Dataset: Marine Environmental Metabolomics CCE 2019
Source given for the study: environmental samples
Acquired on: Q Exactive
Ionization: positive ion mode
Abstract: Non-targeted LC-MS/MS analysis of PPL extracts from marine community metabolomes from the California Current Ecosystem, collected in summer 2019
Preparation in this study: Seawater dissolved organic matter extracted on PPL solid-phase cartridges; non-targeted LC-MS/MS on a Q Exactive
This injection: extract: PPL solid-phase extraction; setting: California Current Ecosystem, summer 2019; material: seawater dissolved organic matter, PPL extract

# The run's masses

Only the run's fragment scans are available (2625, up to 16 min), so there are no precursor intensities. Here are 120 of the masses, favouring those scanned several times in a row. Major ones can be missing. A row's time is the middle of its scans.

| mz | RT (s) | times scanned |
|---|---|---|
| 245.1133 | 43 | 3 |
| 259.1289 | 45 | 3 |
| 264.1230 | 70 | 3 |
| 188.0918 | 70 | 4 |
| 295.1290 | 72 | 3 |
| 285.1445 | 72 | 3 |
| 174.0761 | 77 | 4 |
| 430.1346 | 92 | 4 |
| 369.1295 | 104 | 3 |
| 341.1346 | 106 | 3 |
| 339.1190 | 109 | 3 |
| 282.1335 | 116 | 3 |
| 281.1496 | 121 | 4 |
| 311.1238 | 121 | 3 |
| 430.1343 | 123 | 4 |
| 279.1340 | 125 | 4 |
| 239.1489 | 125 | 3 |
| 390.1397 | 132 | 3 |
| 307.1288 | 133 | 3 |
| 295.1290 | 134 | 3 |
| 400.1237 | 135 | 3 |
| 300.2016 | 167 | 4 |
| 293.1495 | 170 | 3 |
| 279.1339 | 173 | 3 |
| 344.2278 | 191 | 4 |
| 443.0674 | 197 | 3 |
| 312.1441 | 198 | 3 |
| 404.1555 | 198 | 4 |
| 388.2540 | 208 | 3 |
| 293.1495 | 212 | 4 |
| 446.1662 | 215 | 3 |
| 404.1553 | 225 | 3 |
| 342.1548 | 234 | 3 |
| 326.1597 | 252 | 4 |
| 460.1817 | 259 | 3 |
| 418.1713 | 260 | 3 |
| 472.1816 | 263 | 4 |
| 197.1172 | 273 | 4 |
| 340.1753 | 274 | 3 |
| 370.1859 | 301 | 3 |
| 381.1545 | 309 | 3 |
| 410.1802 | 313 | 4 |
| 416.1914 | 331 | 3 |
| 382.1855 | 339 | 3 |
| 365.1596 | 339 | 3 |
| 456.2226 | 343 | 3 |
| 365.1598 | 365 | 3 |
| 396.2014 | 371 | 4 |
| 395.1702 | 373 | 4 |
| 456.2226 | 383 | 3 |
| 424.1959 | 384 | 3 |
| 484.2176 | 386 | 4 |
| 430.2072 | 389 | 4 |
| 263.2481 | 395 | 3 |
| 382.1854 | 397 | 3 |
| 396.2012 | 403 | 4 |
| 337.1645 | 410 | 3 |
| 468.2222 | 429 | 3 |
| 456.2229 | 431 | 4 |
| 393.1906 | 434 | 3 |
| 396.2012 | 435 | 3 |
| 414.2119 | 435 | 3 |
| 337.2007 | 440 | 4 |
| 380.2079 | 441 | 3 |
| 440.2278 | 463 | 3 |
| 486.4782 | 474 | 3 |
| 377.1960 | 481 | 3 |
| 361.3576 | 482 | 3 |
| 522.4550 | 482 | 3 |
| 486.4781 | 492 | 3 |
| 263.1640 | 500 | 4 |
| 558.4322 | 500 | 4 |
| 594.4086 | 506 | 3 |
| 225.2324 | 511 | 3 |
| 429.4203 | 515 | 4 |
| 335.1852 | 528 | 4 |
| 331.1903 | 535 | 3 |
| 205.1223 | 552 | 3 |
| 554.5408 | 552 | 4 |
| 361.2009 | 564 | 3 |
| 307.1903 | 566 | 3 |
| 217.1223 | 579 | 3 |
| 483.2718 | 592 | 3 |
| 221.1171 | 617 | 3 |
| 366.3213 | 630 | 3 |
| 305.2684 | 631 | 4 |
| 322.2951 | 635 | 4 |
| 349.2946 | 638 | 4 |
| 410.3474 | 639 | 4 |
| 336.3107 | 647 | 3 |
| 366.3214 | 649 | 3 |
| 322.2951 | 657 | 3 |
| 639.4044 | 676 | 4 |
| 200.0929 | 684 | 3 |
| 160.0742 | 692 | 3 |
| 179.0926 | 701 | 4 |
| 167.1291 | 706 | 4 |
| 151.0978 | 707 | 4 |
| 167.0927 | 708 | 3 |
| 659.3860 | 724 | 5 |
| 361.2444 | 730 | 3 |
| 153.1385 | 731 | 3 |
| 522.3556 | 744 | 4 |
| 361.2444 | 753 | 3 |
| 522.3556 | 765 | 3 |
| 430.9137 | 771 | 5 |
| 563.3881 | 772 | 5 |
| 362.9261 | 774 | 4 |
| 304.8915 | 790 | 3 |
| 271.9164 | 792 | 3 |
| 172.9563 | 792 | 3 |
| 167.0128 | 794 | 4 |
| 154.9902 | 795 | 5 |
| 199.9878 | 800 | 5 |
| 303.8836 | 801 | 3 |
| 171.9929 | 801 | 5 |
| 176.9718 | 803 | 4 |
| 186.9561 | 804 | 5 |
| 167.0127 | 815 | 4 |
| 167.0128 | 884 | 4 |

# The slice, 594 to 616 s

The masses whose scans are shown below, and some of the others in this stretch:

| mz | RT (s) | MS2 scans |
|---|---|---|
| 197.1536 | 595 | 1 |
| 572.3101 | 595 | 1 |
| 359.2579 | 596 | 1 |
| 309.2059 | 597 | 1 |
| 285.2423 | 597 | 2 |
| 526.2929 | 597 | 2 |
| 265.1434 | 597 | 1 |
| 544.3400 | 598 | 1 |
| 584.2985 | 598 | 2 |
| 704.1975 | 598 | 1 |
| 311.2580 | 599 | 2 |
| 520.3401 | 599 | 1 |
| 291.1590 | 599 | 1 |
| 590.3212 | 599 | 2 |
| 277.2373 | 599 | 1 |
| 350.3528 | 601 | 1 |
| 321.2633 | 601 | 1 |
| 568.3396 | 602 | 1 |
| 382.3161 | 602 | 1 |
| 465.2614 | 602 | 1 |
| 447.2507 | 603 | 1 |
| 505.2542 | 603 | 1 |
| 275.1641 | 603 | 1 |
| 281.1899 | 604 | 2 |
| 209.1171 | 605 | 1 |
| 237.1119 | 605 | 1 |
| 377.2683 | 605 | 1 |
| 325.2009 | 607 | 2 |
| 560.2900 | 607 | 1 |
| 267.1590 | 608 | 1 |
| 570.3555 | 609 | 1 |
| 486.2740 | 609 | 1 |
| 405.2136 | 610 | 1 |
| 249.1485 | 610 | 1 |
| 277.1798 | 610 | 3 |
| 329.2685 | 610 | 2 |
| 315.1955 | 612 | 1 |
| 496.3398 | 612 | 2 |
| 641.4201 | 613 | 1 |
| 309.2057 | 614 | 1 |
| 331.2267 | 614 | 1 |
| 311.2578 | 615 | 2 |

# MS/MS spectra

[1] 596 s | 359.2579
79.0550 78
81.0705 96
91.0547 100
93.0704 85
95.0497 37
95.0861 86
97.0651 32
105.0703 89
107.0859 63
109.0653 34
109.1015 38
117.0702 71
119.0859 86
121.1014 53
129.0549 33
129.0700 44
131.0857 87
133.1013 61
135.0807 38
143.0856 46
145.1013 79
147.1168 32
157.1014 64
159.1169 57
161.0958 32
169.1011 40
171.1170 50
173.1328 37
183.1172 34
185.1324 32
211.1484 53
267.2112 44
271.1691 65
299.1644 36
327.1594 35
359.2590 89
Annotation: Composition C23H35O3+; not identified further. (p = 1.00).
Fragment ions:
m/z 79.0550 C6H7+
m/z 81.0705 C6H9+
m/z 91.0547 C7H7+
m/z 93.0704 C7H9+
m/z 95.0497 C6H7O+
m/z 95.0861 C7H11+
m/z 97.0651 C6H9O+
m/z 105.0703 C8H9+
m/z 107.0859 C8H11+
m/z 109.0653 C7H9O+
m/z 109.1015 C8H13+
m/z 117.0702 C9H9+
m/z 119.0859 C9H11+
m/z 121.1014 C9H13+
m/z 129.0549 C6H9O3+
m/z 129.0700 C10H9+
m/z 131.0857 C10H11+
m/z 133.1013 C10H13+
m/z 135.0807 C9H11O+
m/z 143.0856 C11H11+
m/z 145.1013 C11H13+
m/z 147.1168 C11H15+
m/z 157.1014 C12H13+
m/z 159.1169 C12H15+
m/z 161.0958 C11H13O+
m/z 169.1011 C13H13+
m/z 171.1170 C13H15+
m/z 173.1328 C13H17+
m/z 183.1172 C14H15+
m/z 185.1324 C14H17+
m/z 211.1484 C16H19+
m/z 267.2112 C20H27+ (C3H8O3 lost)
m/z 271.1691 C18H23O2+ (C5H12O lost)
m/z 359.2590 C23H35O3+ (precursor)

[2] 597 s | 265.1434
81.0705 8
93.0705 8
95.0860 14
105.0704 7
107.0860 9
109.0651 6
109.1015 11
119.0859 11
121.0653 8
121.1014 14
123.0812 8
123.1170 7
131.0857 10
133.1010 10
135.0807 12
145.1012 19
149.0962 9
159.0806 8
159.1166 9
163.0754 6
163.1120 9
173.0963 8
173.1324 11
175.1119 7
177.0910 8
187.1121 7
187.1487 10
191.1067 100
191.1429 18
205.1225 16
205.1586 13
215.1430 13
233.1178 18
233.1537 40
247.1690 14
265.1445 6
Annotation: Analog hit: 3a-hydroxy-3,5a,9-trimethyl-2H,3H,3aH,4H,5H,5aH,6H,7H,8H,9bH-naphtho[1,2-b]furan-2-one | CC1=C2C3OC(=O)C(C)C3(O)CCC2(C)CCC1 | [M+H]+ | delta +13.9793 | +O -H2. That gives C15H20O4 ([M+H]+). Treat the relationship as a lead only.
Fragment ions:
m/z 81.0705 C6H9+
m/z 93.0705 C7H9+
m/z 95.0860 C7H11+
m/z 105.0704 C8H9+
m/z 107.0860 C8H11+
m/z 109.0651 C7H9O+
m/z 109.1015 C8H13+
m/z 119.0859 C9H11+
m/z 121.0653 C8H9O+
m/z 121.1014 C9H13+
m/z 123.0812 C8H11O+
m/z 131.0857 C10H11+
m/z 133.1010 C10H13+
m/z 135.0807 C9H11O+
m/z 145.1012 C11H13+
m/z 149.0962 C10H13O+
m/z 159.0806 C11H11O+
m/z 159.1166 C12H15+
m/z 163.0754 C10H11O2+
m/z 163.1120 C11H15O+
m/z 173.0963 C12H13O+ (C3H8O3 lost)
m/z 175.1119 C12H15O+ (C3H6O3 lost)
m/z 177.0910 C11H13O2+ (C4H8O2 lost)
m/z 187.1487 C14H19+ (CH2O4 lost)
m/z 191.1067 C12H15O2+ (C3H6O2 lost)
m/z 191.1429 C13H19O+ (C2H2O3 lost)
m/z 265.1445 C15H21O4+ (precursor)

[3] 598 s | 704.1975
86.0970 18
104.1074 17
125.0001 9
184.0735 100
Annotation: Low-mass fragments fit 104.1074 C5H14NO+, 86.0970 C5H12N+. Possible markers: 104.1074 (choline). No formula scored well. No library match.

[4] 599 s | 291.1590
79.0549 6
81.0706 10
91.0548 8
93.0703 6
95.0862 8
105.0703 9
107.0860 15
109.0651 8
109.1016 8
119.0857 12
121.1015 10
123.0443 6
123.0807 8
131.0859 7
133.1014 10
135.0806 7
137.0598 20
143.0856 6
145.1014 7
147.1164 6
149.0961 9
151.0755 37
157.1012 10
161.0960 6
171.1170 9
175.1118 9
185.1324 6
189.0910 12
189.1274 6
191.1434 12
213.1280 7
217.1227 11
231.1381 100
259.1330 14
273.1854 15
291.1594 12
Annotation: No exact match. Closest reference: parthenolide, C=C1C(=O)OC2C1CCC(C)=CCCC1(C)OC21 ([M+H]+ 249.1485), shifted by +42.0106 (+C2H2O). So [M+H]+ of C17H22O4. The scaffold is a hypothesis.
Fragment ions:
m/z 79.0549 C6H7+
m/z 81.0706 C6H9+
m/z 91.0548 C7H7+
m/z 93.0703 C7H9+
m/z 95.0862 C7H11+
m/z 105.0703 C8H9+
m/z 107.0860 C8H11+
m/z 109.0651 C7H9O+
m/z 109.1016 C8H13+
m/z 119.0857 C9H11+
m/z 121.1015 C9H13+
m/z 123.0807 C8H11O+
m/z 131.0859 C10H11+
m/z 133.1014 C10H13+
m/z 135.0806 C9H11O+
m/z 137.0598 C8H9O2+
m/z 143.0856 C11H11+
m/z 145.1014 C11H13+
m/z 147.1164 C11H15+
m/z 149.0961 C10H13O+
m/z 151.0755 C9H11O2+
m/z 157.1012 C12H13+
m/z 161.0960 C11H13O+
m/z 171.1170 C13H15+
m/z 175.1118 C12H15O+
m/z 185.1324 C14H17+
m/z 189.0910 C12H13O2+
m/z 189.1274 C13H17O+
m/z 213.1280 C15H17O+ (C2H6O3 lost)
m/z 217.1227 C14H17O2+ (C3H6O2 lost)
m/z 231.1381 C15H19O2+ (C2H4O2 lost)
m/z 291.1594 C17H23O4+ (precursor)

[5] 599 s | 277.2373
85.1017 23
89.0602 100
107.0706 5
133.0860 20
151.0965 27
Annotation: Likely 2-[2-(2-nonoxyethoxy)ethoxy]ethanol, CCCCCCCCCOCCOCCOCCO (C15H32O4, [M+H]+). (p = 0.74). Class: Organooxygen compounds.
Ranked candidates for C15H32O4 [M+H]+:
2-[2-(2-nonoxyethoxy)ethoxy]ethanol, CCCCCCCCCOCCOCCOCCO 0.74
2-[2-[2-(2-methyloctoxy)ethoxy]ethoxy]ethanol, CCCCCCC(C)COCCOCCOCCO 0.03
something else 0.23
Fragment ions:
m/z 85.1017 C6H13+
m/z 107.0706 C4H11O3+
m/z 151.0965 C6H15O4+

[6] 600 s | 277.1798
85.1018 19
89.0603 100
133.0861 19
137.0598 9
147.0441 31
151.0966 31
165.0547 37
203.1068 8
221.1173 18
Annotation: Tentatively 3,5-Di-tert-butyl-4-hydroxycinnamic acid, (E)-, CC(C)(C)c1cc(C=CC(=O)O)cc(C(C)(C)C)c1O or a related isomer (C17H24O3, [M+H]+). (p = 0.50).
Ranked candidates for C17H24O3 [M+H]+:
3,5-Di-tert-butyl-4-hydroxycinnamic acid, (E)-, CC(C)(C)c1cc(C=CC(=O)O)cc(C(C)(C)C)c1O 0.17
something else 0.83
Fragment ions:
m/z 85.1018 C6H13+
m/z 137.0598 C8H9O2+
m/z 147.0441 C9H7O2+
m/z 165.0547 C9H9O3+
m/z 203.1068 C13H15O2+ (C4H10O lost)
m/z 221.1173 C13H17O3+ (C4H8 lost)

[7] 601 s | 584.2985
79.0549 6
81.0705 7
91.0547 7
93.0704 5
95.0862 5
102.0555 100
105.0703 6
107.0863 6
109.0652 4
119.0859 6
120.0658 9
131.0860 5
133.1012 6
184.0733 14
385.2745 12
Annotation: Best ion formula, uncertain: C29H47NO9P+. A better scan would help confirm this. (p = 0.81).
Fragment ions:
m/z 79.0549 C6H7+
m/z 81.0705 C6H9+
m/z 91.0547 C7H7+
m/z 93.0704 C7H9+
m/z 95.0862 C7H11+
m/z 102.0555 C4H8NO2+
m/z 105.0703 C8H9+
m/z 107.0863 C8H11+
m/z 109.0652 C7H9O+
m/z 119.0859 C9H11+
m/z 120.0658 C4H10NO3+
m/z 131.0860 C10H11+
m/z 133.1012 C10H13+
m/z 184.0733 C5H15NO4P+
m/z 385.2745 C25H37O3+

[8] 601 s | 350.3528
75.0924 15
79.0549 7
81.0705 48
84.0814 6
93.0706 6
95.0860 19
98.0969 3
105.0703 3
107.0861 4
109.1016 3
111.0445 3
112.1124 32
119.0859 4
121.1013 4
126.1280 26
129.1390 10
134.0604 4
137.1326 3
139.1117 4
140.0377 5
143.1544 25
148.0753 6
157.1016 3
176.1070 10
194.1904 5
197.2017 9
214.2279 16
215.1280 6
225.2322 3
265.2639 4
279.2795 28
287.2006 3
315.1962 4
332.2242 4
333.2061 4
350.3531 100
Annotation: Tentatively CC(C)=CCCC(C)=CCCC(C)=CCNCCCNCCCCN or a related isomer (C22H43N3, [M+H]+). (p = 0.51). Class: Organonitrogen compounds.
Fragment ions:
m/z 75.0924 C3H11N2+
m/z 79.0549 C6H7+
m/z 81.0705 C6H9+
m/z 84.0814 C5H10N+
m/z 93.0706 C7H9+
m/z 95.0860 C7H11+
m/z 98.0969 C6H12N+
m/z 105.0703 C8H9+
m/z 107.0861 C8H11+
m/z 109.1016 C8H13+
m/z 112.1124 C7H14N+
m/z 119.0859 C9H11+
m/z 121.1013 C9H13+
m/z 126.1280 C8H16N+
m/z 129.1390 C7H17N2+
m/z 137.1326 C10H17+
m/z 143.1544 C8H19N2+
m/z 157.1016 C12H13+
m/z 194.1904 C13H24N+
m/z 197.2017 C12H25N2+
m/z 214.2279 C12H28N3+
m/z 225.2322 C14H29N2+
m/z 265.2639 C17H33N2+ (C5H11N lost)
m/z 279.2795 C18H35N2+ (C4H9N lost)
m/z 350.3531 C22H44N3+ (precursor)

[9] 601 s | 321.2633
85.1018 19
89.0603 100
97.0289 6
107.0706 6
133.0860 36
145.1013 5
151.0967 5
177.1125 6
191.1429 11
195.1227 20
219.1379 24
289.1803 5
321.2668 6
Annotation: Tentatively 2-[2-[2-(2-nonoxyethoxy)ethoxy]ethoxy]ethanol, CCCCCCCCCOCCOCCOCCOCCO or a related isomer (C17H36O5, [M+H]+). (p = 0.50). Class: Organooxygen compounds.
Ranked candidates for C17H36O5 [M+H]+:
2-[2-[2-(2-nonoxyethoxy)ethoxy]ethoxy]ethanol, CCCCCCCCCOCCOCCOCCOCCO 0.19
something else 0.81
Fragment ions:
m/z 85.1018 C6H13+
m/z 97.0289 C5H5O2+
m/z 107.0706 C4H11O3+
m/z 145.1013 C11H13+
m/z 151.0967 C6H15O4+
m/z 195.1227 C8H19O5+
m/z 321.2668 C17H37O5+ (precursor)

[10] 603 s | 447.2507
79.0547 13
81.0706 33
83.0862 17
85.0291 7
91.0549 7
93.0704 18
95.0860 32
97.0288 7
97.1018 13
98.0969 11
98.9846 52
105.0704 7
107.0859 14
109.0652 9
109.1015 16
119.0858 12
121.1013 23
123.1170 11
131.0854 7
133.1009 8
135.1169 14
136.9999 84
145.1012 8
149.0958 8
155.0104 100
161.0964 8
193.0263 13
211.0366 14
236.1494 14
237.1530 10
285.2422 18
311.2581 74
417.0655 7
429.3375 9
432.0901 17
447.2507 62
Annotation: Best ion formula, uncertain: C22H40O7P+. (p = 0.78). Class: Glycerophospholipids.
Fragment ions:
m/z 79.0547 C6H7+
m/z 81.0706 C6H9+
m/z 83.0862 C6H11+
m/z 85.0291 C4H5O2+
m/z 91.0549 C7H7+
m/z 93.0704 C7H9+
m/z 95.0860 C7H11+
m/z 97.0288 C5H5O2+
m/z 97.1018 C7H13+
m/z 98.9846 H4O4P+
m/z 105.0704 C8H9+
m/z 107.0859 C8H11+
m/z 109.0652 C7H9O+
m/z 109.1015 C8H13+
m/z 119.0858 C9H11+
m/z 121.1013 C9H13+
m/z 123.1170 C9H15+
m/z 131.0854 C10H11+
m/z 133.1009 C10H13+
m/z 135.1169 C10H15+
m/z 136.9999 C3H6O4P+
m/z 145.1012 C11H13+
m/z 149.0958 C10H13O+
m/z 155.0104 C3H8O5P+
m/z 161.0964 C11H13O+
m/z 193.0263 C6H10O5P+
m/z 211.0366 C6H12O6P+
m/z 311.2581 C19H35O3+
m/z 447.2507 C22H40O7P+ (precursor)

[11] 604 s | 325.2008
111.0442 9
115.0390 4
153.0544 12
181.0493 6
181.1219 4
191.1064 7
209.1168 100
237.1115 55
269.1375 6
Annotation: Likely formula C18H28O5 ([M+H]+, ion C18H29O5+).

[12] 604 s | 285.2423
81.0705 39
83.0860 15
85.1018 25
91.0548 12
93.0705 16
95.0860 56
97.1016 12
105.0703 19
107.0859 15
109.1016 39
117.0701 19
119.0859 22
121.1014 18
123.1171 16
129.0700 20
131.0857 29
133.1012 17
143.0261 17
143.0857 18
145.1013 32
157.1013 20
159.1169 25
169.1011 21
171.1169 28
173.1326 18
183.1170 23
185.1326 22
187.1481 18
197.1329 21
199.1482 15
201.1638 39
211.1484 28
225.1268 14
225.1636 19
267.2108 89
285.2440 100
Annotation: Composition C17H33O3+; not identified further. A better scan would help confirm this. (p = 0.98).
Fragment ions:
m/z 81.0705 C6H9+
m/z 83.0860 C6H11+
m/z 85.1018 C6H13+
m/z 91.0548 C7H7+
m/z 93.0705 C7H9+
m/z 95.0860 C7H11+
m/z 97.1016 C7H13+
m/z 105.0703 C8H9+
m/z 107.0859 C8H11+
m/z 109.1016 C8H13+
m/z 117.0701 C9H9+
m/z 119.0859 C9H11+
m/z 121.1014 C9H13+
m/z 123.1171 C9H15+
m/z 131.0857 C10H11+
m/z 133.1012 C10H13+
m/z 145.1013 C11H13+
m/z 187.1481 C14H19+
m/z 201.1638 C15H21+
m/z 285.2440 C17H33O3+ (precursor)

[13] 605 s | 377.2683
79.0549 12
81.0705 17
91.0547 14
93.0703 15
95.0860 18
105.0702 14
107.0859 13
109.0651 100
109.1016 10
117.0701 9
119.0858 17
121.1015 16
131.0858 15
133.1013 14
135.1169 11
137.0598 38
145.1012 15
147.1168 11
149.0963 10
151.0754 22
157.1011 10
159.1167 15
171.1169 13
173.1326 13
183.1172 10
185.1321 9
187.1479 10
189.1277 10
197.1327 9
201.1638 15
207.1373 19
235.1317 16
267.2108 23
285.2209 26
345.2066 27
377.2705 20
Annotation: Best ion formula, uncertain: C23H37O4+. (p = 0.79).
Fragment ions:
m/z 79.0549 C6H7+
m/z 81.0705 C6H9+
m/z 91.0547 C7H7+
m/z 93.0703 C7H9+
m/z 95.0860 C7H11+
m/z 105.0702 C8H9+
m/z 107.0859 C8H11+
m/z 109.0651 C7H9O+
m/z 109.1016 C8H13+
m/z 117.0701 C9H9+
m/z 119.0858 C9H11+
m/z 121.1015 C9H13+
m/z 131.0858 C10H11+
m/z 133.1013 C10H13+
m/z 135.1169 C10H15+
m/z 137.0598 C8H9O2+
m/z 145.1012 C11H13+
m/z 147.1168 C11H15+
m/z 149.0963 C10H13O+
m/z 151.0754 C9H11O2+
m/z 157.1011 C12H13+
m/z 159.1167 C12H15+
m/z 171.1169 C13H15+
m/z 173.1326 C13H17+
m/z 183.1172 C14H15+
m/z 185.1321 C14H17+
m/z 187.1479 C14H19+
m/z 189.1277 C13H17O+
m/z 197.1327 C15H17+
m/z 201.1638 C15H21+
m/z 267.2108 C20H27+
m/z 377.2705 C23H37O4+ (precursor)

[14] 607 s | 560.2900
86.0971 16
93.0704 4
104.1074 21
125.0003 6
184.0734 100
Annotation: Low-mass fragments fit 104.1074 C5H14NO+, 86.0971 C5H12N+. Possible markers: 104.1074 (choline). No formula scored well. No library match.

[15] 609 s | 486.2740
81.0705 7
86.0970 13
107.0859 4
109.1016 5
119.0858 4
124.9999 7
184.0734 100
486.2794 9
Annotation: Low-mass fragments fit 86.0970 C5H12N+, 81.0705 C6H9+. No formula scored well. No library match.

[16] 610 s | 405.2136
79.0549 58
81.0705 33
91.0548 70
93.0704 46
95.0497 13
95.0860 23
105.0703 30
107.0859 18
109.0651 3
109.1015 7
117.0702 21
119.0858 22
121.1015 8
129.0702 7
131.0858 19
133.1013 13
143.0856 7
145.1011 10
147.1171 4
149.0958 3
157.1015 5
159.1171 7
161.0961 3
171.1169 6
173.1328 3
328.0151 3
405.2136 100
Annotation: Low-mass fragments fit 171.1169 C13H15+, 159.1171 C12H15+, 157.1015 C12H13+, 147.1171 C11H15+, 145.1011 C11H13+, 143.0856 C11H11+, 133.1013 C10H13+, 131.0858 C10H11+, 129.0702 C10H9+, 121.1015 C9H13+, 119.0858 C9H11+, 117.0702 C9H9+, 109.1015 C8H13+, 107.0859 C8H11+, 105.0703 C8H9+, 95.0860 C7H11+, 95.0497 C6H7O+, 93.0704 C7H9+, 91.0548 C7H7+, 81.0705 C6H9+, 79.0549 C6H7+. Possible markers: 91.0548 (benzyl or tropylium). Formula candidates: C23H28F3N2O+, score 0.10. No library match.

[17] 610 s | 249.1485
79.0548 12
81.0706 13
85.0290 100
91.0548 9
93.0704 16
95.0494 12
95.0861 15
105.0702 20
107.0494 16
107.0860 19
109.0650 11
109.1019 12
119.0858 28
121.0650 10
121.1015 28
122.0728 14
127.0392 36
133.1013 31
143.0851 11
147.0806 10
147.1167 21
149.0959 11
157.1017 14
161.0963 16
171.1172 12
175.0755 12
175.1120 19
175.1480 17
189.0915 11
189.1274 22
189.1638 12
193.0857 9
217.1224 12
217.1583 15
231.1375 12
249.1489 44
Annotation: Composition C15H21O3+; not identified further. A better scan would help confirm this. (p = 0.98).
Fragment ions:
m/z 79.0548 C6H7+
m/z 81.0706 C6H9+
m/z 85.0290 C4H5O2+
m/z 91.0548 C7H7+
m/z 93.0704 C7H9+
m/z 95.0494 C6H7O+
m/z 95.0861 C7H11+
m/z 105.0702 C8H9+
m/z 107.0494 C7H7O+
m/z 107.0860 C8H11+
m/z 109.0650 C7H9O+
m/z 109.1019 C8H13+
m/z 119.0858 C9H11+
m/z 121.0650 C8H9O+
m/z 121.1015 C9H13+
m/z 122.0728 C8H10O+•
m/z 127.0392 C6H7O3+
m/z 133.1013 C10H13+
m/z 143.0851 C11H11+
m/z 147.0806 C10H11O+
m/z 147.1167 C11H15+
m/z 149.0959 C10H13O+
m/z 157.1017 C12H13+ (C3H8O3 lost)
m/z 161.0963 C11H13O+ (C4H8O2 lost)
m/z 171.1172 C13H15+ (C2H6O3 lost)
m/z 175.0755 C11H11O2+ (C4H10O lost)
m/z 175.1120 C12H15O+ (C3H6O2 lost)
m/z 175.1480 C13H19+ (C2H2O3 lost)
m/z 189.0915 C12H13O2+ (C3H8O lost)
m/z 189.1274 C13H17O+ (C2H4O2 lost)
m/z 193.0857 C11H13O3+ (C4H8 lost)
m/z 217.1224 C14H17O2+ (CH4O lost)
m/z 249.1489 C15H21O3+ (precursor)

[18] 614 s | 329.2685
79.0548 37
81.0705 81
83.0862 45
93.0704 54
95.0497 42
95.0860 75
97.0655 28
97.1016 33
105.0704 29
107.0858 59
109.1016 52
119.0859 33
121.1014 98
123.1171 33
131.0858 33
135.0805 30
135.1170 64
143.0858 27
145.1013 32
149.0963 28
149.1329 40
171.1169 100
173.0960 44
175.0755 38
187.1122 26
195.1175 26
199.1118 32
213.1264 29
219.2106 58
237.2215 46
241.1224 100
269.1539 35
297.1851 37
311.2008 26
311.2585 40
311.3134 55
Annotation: Composition C19H37O4+; not identified further. (p = 1.00). Class: Glycerolipids.
Fragment ions:
m/z 79.0548 C6H7+
m/z 81.0705 C6H9+
m/z 83.0862 C6H11+
m/z 93.0704 C7H9+
m/z 95.0497 C6H7O+
m/z 95.0860 C7H11+
m/z 97.0655 C6H9O+
m/z 97.1016 C7H13+
m/z 105.0704 C8H9+
m/z 107.0858 C8H11+
m/z 109.1016 C8H13+
m/z 119.0859 C9H11+
m/z 121.1014 C9H13+
m/z 123.1171 C9H15+
m/z 131.0858 C10H11+
m/z 135.0805 C9H11O+
m/z 135.1170 C10H15+
m/z 143.0858 C11H11+
m/z 145.1013 C11H13+
m/z 149.0963 C10H13O+
m/z 149.1329 C11H17+
m/z 171.1169 C13H15+
m/z 219.2106 C16H27+
m/z 237.2215 C16H29O+ (C3H8O3 lost)
m/z 311.2585 C19H35O3+ (H2O lost)

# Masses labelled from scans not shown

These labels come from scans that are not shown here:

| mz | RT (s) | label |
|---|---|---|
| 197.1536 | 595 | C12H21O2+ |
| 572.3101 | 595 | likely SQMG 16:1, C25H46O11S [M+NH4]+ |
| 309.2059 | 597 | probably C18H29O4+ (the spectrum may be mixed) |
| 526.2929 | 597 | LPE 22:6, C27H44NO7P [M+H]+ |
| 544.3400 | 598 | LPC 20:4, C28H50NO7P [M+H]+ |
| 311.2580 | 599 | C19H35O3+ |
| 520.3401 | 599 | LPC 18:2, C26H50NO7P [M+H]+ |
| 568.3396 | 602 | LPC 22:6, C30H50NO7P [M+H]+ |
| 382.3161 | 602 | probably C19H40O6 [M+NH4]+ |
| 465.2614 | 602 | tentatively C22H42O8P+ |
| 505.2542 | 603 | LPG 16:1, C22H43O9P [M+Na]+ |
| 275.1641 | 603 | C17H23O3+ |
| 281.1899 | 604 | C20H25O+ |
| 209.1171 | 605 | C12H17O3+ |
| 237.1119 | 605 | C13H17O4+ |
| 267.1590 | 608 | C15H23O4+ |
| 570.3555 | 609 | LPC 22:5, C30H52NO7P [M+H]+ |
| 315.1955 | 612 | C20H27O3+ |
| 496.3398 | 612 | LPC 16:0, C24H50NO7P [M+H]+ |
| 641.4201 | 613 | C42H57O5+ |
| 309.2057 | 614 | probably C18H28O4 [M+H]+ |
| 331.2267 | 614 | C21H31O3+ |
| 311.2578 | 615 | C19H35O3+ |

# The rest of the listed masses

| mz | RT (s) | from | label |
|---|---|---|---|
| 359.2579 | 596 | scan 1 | C23H35O3+ |
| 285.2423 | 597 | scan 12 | probably C17H33O3+ |
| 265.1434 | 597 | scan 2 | probably C15H20O4 [M+H]+ |
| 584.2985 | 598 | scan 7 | tentatively C29H47NO9P+ |
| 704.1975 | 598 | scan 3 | unknown |
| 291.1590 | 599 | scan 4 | probably C17H22O4 [M+H]+ |
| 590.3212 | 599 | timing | probably [M+Na]+ of the molecule that gives 568.3396 (LPC 22:6) |
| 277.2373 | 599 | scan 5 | likely 2-[2-(2-nonoxyethoxy)ethoxy]ethanol, C15H32O4 [M+H]+, usually a lab contaminant |
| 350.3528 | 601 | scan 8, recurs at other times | tentatively CC(C)=CCCC(C)=CCCC(C)=CCNCCCNCCCCN or an isomer, C22H43N3 [M+H]+ (perhaps background, or a peak's tail) |
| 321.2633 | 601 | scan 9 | tentatively 2-[2-[2-(2-nonoxyethoxy)ethoxy]ethoxy]ethanol or an isomer, C17H36O5 [M+H]+, usually a lab contaminant |
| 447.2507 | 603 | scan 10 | tentatively C22H40O7P+ |
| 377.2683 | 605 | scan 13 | tentatively C23H37O4+ |
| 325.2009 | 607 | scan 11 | probably C18H28O5 [M+H]+ |
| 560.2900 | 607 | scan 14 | unknown |
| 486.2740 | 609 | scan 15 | unknown |
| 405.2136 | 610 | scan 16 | unknown |
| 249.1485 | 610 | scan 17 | probably C15H21O3+ |
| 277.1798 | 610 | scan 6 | tentatively 3,5-Di-tert-butyl-4-hydroxycinnamic acid, (E)- or an isomer, C17H24O3 [M+H]+, usually a lab contaminant |
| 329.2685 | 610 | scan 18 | C19H37O4+ |

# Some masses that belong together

- At 602 s, 2 masses probably come from one molecule, LPC 22:6 (C30H50NO7P): 568.3396 [M+H]+ and 590.3212 [M+Na]+.